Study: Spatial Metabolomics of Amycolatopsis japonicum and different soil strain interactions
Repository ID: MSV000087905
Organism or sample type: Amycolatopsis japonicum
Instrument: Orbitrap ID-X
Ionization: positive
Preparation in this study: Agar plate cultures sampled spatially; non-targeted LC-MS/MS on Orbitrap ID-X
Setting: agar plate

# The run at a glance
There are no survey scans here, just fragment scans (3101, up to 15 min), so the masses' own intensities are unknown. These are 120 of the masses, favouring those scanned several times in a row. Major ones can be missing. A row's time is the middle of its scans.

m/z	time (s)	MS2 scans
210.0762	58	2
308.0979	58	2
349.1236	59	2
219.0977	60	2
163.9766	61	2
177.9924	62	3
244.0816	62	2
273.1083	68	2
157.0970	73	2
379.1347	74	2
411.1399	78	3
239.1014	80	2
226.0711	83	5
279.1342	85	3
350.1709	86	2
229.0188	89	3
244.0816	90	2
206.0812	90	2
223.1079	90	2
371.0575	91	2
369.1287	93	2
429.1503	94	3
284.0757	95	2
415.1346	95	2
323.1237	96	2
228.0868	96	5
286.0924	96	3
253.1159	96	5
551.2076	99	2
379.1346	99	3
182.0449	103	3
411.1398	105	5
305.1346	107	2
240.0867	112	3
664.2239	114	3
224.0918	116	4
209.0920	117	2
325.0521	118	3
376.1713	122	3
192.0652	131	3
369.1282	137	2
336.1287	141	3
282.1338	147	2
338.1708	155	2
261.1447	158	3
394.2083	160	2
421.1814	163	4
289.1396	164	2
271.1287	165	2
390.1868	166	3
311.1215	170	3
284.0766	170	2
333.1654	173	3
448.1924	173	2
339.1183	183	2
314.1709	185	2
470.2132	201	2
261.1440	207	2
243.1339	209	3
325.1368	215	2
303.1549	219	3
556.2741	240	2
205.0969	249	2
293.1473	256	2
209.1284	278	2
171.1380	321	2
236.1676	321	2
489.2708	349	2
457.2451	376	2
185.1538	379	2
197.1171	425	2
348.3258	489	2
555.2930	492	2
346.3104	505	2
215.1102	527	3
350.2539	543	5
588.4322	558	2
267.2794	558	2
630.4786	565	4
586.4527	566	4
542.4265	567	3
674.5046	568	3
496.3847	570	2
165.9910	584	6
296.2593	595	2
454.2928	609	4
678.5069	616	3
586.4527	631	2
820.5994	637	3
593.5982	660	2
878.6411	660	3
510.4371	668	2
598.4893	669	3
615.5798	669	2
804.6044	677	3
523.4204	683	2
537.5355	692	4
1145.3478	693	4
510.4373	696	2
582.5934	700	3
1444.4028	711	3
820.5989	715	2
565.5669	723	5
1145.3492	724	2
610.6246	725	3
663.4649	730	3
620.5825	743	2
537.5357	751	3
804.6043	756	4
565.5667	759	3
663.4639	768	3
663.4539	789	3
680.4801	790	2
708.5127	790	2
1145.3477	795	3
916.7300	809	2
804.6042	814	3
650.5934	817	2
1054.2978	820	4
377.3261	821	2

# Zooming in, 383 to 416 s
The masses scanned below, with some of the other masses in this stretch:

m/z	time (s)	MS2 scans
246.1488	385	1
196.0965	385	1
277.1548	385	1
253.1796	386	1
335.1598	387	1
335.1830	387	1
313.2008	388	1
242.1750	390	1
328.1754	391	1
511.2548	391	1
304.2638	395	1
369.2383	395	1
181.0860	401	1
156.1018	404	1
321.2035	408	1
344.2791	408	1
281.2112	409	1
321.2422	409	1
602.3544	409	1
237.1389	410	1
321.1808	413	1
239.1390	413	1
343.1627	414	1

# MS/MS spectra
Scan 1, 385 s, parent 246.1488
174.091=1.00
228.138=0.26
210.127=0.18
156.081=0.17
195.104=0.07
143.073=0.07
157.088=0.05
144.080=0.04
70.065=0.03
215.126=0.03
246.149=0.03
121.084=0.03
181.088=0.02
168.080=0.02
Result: Composition C15H20NO2+; not identified further. (p = 1.00). Likely class: Indoles and derivatives.
Assigned peaks: 144.080 = C10H10N+; 156.081 = C11H10N+ (loss of C4H10O2); 174.091 = C11H12NO+ (loss of C4H8O); 210.127 = C15H16N+ (loss of 2 H2O); 228.138 = C15H18NO+ (loss of H2O); 246.149 = C15H20NO2+ (precursor)

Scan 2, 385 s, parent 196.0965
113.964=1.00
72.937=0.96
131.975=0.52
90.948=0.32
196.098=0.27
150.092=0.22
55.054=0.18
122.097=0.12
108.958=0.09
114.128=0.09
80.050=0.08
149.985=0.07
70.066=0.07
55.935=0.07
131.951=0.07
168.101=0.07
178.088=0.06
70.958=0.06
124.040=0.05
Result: Best ion formula, uncertain: C10H14NO3+. The call may need more than this one scan. Some main peaks are unassigned, so the spectrum may be mixed.

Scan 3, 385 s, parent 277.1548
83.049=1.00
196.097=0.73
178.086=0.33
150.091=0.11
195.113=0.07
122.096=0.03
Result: Best ion formula, uncertain: C15H21N2O3+. (p = 0.71).
Assigned peaks: 83.049 = C5H7O+; 150.091 = C9H12NO+; 178.086 = C10H12NO2+ (loss of C5H9NO); 195.113 = C10H15N2O2+ (loss of C5H6O); 196.097 = C10H14NO3+ (loss of C5H7N)

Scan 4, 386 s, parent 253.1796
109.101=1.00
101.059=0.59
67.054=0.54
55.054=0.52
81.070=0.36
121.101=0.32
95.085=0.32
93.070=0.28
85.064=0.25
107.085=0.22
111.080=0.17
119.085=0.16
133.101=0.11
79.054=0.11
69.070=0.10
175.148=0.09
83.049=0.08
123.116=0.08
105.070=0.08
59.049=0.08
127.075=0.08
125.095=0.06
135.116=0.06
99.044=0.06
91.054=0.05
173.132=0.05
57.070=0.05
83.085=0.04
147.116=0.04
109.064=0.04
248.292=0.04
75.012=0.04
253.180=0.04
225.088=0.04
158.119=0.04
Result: Composition C15H25O3+; not identified further. (p = 1.00).
Assigned peaks: 55.054 = C4H7+; 57.070 = C4H9+; 59.049 = C3H7O+; 67.054 = C5H7+; 69.070 = C5H9+; 79.054 = C6H7+; 81.070 = C6H9+; 83.049 = C5H7O+; 83.085 = C6H11+; 85.064 = C5H9O+; 91.054 = C7H7+; 93.070 = C7H9+; 95.085 = C7H11+; 99.044 = C5H7O2+; 101.059 = C5H9O2+; 105.070 = C8H9+; 107.085 = C8H11+; 109.064 = C7H9O+; 109.101 = C8H13+; 111.080 = C7H11O+; 119.085 = C9H11+; 121.101 = C9H13+; 123.116 = C9H15+; 125.095 = C8H13O+; 127.075 = C7H11O2+; 133.101 = C10H13+; 135.116 = C10H15+; 147.116 = C11H15+; 173.132 = C13H17+; 175.148 = C13H19+ (loss of C2H6O3); 253.180 = C15H25O3+ (precursor)

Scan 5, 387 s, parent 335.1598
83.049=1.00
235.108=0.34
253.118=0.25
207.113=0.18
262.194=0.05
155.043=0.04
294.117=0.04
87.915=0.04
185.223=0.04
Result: Likely formula C17H22N2O5 ([M+H]+, ion C17H23N2O5+). (p = 0.70).
Assigned peaks: 83.049 = C5H7O+; 207.113 = C11H15N2O2+; 235.108 = C12H15N2O3+; 253.118 = C12H17N2O4+ (loss of C5H6O)

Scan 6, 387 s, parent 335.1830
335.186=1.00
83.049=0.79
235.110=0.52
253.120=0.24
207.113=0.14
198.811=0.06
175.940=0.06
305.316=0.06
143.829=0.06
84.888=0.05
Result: Fragments with one fitting formula: 83.049 C5H7O+. Tentative formulas, best first: C17H28NaO5+ 0.16.

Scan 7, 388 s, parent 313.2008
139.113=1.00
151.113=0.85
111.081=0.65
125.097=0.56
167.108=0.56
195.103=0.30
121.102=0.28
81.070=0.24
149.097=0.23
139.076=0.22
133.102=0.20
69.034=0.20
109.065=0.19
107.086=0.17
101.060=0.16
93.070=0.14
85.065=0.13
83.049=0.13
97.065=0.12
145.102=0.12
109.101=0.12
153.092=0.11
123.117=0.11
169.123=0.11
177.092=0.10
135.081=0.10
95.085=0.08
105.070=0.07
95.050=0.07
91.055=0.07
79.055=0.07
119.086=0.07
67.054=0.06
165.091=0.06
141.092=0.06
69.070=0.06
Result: Best ion formula, uncertain: C17H29O5+. The call may need more than this one scan. (p = 0.71).
Assigned peaks: 67.054 = C5H7+; 69.034 = C4H5O+; 69.070 = C5H9+; 79.055 = C6H7+; 81.070 = C6H9+; 83.049 = C5H7O+; 85.065 = C5H9O+; 91.055 = C7H7+; 93.070 = C7H9+; 95.050 = C6H7O+; 95.085 = C7H11+; 97.065 = C6H9O+; 101.060 = C5H9O2+; 105.070 = C8H9+; 107.086 = C8H11+; 109.065 = C7H9O+; 109.101 = C8H13+; 111.081 = C7H11O+; 119.086 = C9H11+; 121.102 = C9H13+; 123.117 = C9H15+; 125.097 = C8H13O+; 133.102 = C10H13+; 141.092 = C8H13O2+; 145.102 = C11H13+; 149.097 = C10H13O+; 153.092 = C9H13O2+; 165.091 = C10H13O2+

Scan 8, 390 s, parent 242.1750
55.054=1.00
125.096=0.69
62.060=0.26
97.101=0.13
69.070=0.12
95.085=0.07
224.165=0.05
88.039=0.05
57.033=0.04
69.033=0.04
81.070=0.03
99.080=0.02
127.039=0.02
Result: Likely formula C13H23NO3 ([M+H]+, ion C13H24NO3+). (p = 0.97). Likely class: Organonitrogen compounds.
Assigned peaks: 55.054 = C4H7+; 57.033 = C3H5O+; 62.060 = C2H8NO+; 69.070 = C5H9+; 88.039 = C3H6NO2+; 95.085 = C7H11+; 97.101 = C7H13+; 125.096 = C8H13O+; 224.165 = C13H22NO2+ (loss of H2O)
Ranked candidates for C13H23NO3 [M+H]+: 44% Asenjonamide A, CCCCC=C(C)C(=O)C(C)C(=O)NCCO; 56% something else

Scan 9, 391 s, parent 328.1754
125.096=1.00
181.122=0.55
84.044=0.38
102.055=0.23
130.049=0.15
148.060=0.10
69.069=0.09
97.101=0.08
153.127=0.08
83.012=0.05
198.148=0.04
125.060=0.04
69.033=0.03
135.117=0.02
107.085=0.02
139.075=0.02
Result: Likely formula C16H25NO6 ([M+H]+, ion C16H26NO6+). (p = 0.96). Likely class: Carboxylic acids and derivatives.
Assigned peaks: 69.069 = C5H9+; 83.012 = C4H3O2+; 84.044 = C4H6NO+; 97.101 = C7H13+; 102.055 = C4H8NO2+; 125.096 = C8H13O+; 130.049 = C5H8NO3+; 148.060 = C5H10NO4+; 153.127 = C10H17O+; 181.122 = C11H17O2+; 198.148 = C11H20NO2+
Ranked candidates for C16H25NO6 [M+H]+: 13% CCCCC=C(C)C(=O)C(C)C(=O)NC(CCC(=O)O)C(=O)O (in silico); 87% something else

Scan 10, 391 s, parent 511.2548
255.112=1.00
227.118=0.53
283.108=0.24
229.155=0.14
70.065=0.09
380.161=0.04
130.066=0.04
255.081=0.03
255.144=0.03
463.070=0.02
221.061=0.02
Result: Likely formula C27H34N4O6 ([M+H]+, ion C27H35N4O6+). (p = 0.95).
Assigned peaks: 70.065 = C4H8N+; 130.066 = C9H8N+; 227.118 = C14H15N2O+; 229.155 = C11H21N2O3+; 255.112 = C15H15N2O2+; 283.108 = C16H15N2O3+

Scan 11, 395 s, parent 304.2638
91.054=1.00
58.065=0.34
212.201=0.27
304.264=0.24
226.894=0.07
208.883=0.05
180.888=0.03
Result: Likely formula C20H34NO ([M]+, ion C20H34NO+). (p = 0.95). Likely class: Benzene and substituted derivatives.
Assigned peaks: 58.065 = C3H8N+; 91.054 = C7H7+; 212.201 = C13H26NO+ (loss of C7H8); 304.264 = C20H34NO+ (precursor)
Ranked candidates for C20H34NO [M]+: 22% CC(=O)CCCCCCCCC[N+](C)(C)Cc1ccccc1 (in silico); 78% something else

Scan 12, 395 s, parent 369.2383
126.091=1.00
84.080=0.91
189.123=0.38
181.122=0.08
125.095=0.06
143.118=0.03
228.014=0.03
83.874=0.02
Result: Likely formula C19H32N2O5 ([M+H]+, ion C19H33N2O5+). (p = 0.71). Likely class: Carboxylic acids and derivatives.
Assigned peaks: 84.080 = C5H10N+; 125.095 = C8H13O+; 126.091 = C7H12NO+; 181.122 = C11H17O2+; 189.123 = C8H17N2O3+

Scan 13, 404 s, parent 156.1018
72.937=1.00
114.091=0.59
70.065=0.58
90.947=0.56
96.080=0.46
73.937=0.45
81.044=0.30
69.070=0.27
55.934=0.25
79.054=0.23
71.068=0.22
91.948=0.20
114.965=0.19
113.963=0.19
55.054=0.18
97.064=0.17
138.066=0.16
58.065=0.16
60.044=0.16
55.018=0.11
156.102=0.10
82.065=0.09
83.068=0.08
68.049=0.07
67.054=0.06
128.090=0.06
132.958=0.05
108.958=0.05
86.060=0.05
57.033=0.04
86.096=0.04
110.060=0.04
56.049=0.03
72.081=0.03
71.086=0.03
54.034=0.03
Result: Likely formula C8H13NO2 ([M+H]+, ion C8H14NO2+). Some main peaks are unassigned, so the spectrum may be mixed.

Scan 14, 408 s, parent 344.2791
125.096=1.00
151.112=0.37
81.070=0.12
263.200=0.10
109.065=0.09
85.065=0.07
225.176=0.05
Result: Composition C19H38NO4+; not identified further. (p = 0.99).
Assigned peaks: 81.070 = C6H9+; 85.065 = C5H9O+; 109.065 = C7H9O+; 125.096 = C8H13O+; 151.112 = C10H15O+; 263.200 = C17H27O2+

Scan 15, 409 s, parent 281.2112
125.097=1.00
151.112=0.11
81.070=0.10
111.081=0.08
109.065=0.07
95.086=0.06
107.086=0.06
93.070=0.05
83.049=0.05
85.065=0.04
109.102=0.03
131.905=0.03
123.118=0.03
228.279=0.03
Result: Composition C17H29O3+; not identified further. (p = 0.99).
Assigned peaks: 81.070 = C6H9+; 83.049 = C5H7O+; 93.070 = C7H9+; 95.086 = C7H11+; 107.086 = C8H11+; 109.065 = C7H9O+; 111.081 = C7H11O+; 125.097 = C8H13O+; 151.112 = C10H15O+

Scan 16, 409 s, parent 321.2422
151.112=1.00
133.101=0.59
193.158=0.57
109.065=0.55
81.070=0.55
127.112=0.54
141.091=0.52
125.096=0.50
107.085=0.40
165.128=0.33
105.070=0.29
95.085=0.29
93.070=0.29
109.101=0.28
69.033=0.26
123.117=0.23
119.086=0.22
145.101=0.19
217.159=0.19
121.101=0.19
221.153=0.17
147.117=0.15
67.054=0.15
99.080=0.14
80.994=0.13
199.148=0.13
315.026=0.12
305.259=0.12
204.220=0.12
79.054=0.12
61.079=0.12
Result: Composition C20H33O3+; not identified further. (p = 1.00).
Assigned peaks: 67.054 = C5H7+; 69.033 = C4H5O+; 79.054 = C6H7+; 81.070 = C6H9+; 93.070 = C7H9+; 95.085 = C7H11+; 99.080 = C6H11O+; 105.070 = C8H9+; 107.085 = C8H11+; 109.065 = C7H9O+; 109.101 = C8H13+; 119.086 = C9H11+; 121.101 = C9H13+; 123.117 = C9H15+; 125.096 = C8H13O+; 127.112 = C8H15O+; 133.101 = C10H13+; 141.091 = C8H13O2+; 145.101 = C11H13+; 147.117 = C11H15+; 151.112 = C10H15O+; 165.128 = C11H17O+; 193.158 = C13H21O+; 221.153 = C14H21O2+

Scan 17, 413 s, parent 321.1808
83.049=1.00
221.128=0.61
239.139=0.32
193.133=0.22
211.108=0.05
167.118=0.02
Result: Likely formula C17H24N2O4 ([M+H]+, ion C17H25N2O4+). (p = 0.85).
Assigned peaks: 83.049 = C5H7O+; 193.133 = C11H17N2O+; 211.108 = C10H15N2O3+; 221.128 = C12H17N2O2+; 239.139 = C12H19N2O3+ (loss of C5H6O)

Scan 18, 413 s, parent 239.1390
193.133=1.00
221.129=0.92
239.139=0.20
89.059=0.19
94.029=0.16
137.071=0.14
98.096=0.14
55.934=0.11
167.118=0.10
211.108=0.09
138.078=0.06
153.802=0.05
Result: Composition C12H19N2O3+; not identified further. (p = 0.99).
Assigned peaks: 94.029 = C5H4NO+; 98.096 = C6H12N+; 137.071 = C7H9N2O+; 167.118 = C9H15N2O+ (loss of C3H4O2); 193.133 = C11H17N2O+ (loss of CH2O2); 211.108 = C10H15N2O3+ (loss of C2H4); 221.129 = C12H17N2O2+ (loss of H2O); 239.139 = C12H19N2O3+ (precursor)

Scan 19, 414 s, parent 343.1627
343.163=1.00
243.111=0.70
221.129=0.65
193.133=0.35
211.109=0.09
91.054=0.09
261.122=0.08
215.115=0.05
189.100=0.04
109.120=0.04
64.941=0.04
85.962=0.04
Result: Comes out with scan 17, and together they fit one molecule, C17H24N2O4, as [M+H]+ there and [M+Na]+ here. That would make the ion C17H24N2NaO4+.
Assigned peaks: 91.054 = C7H7+; 189.100 = C9H14N2NaO+; 193.133 = C11H17N2O+; 211.109 = C13H16NaO+; 215.115 = C11H16N2NaO+; 221.129 = C12H17N2O2+; 243.111 = C12H16N2NaO2+; 261.122 = C14H17N2O3+ (loss of C3H7NaO); 343.163 = C17H24N2NaO4+ (precursor)
Ranked candidates for C17H24N2O4 [M+Na]+: 20% CC(C)(C)OC(=O)N1CCN(Cc2ccc(C(=O)O)cc2)CC1; 9% COC(=O)c1ccc(N2CCN(C(=O)OC(C)(C)C)CC2)cc1; 5% CC(C)(C)OC(=O)N1CCN(Cc2cccc(C(=O)O)c2)CC1; 66% something else

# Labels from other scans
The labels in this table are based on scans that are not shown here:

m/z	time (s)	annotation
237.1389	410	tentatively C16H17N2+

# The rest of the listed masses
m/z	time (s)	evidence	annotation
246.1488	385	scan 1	C15H20NO2+
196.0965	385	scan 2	tentatively C10H14NO3+ (the spectrum may be mixed)
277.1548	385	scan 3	tentatively C15H21N2O3+
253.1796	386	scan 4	C15H25O3+
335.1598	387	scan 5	probably C17H22N2O5 [M+H]+
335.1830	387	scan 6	not assigned
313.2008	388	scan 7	tentatively C17H29O5+
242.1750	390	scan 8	probably C13H23NO3 [M+H]+
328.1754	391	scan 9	probably C16H25NO6 [M+H]+
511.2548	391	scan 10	probably C27H34N4O6 [M+H]+
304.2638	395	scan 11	probably C20H34NO [M]+
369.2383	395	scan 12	probably C19H32N2O5 [M+H]+
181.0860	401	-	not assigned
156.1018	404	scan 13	probably C8H13NO2 [M+H]+ (the spectrum may be mixed)
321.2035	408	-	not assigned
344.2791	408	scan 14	C19H38NO4+
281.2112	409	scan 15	C17H29O3+
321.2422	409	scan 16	C20H33O3+
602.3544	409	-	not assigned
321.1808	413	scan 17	probably C17H24N2O4 [M+H]+
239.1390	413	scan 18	C12H19N2O3+
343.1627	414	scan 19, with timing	probably [M+Na]+ of the molecule that gives 321.1808 (C17H24N2O4)

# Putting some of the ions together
- At 413 s, 2 masses probably come from one molecule, C17H24N2O4: 321.1808 [M+H]+ and 343.1627 [M+Na]+.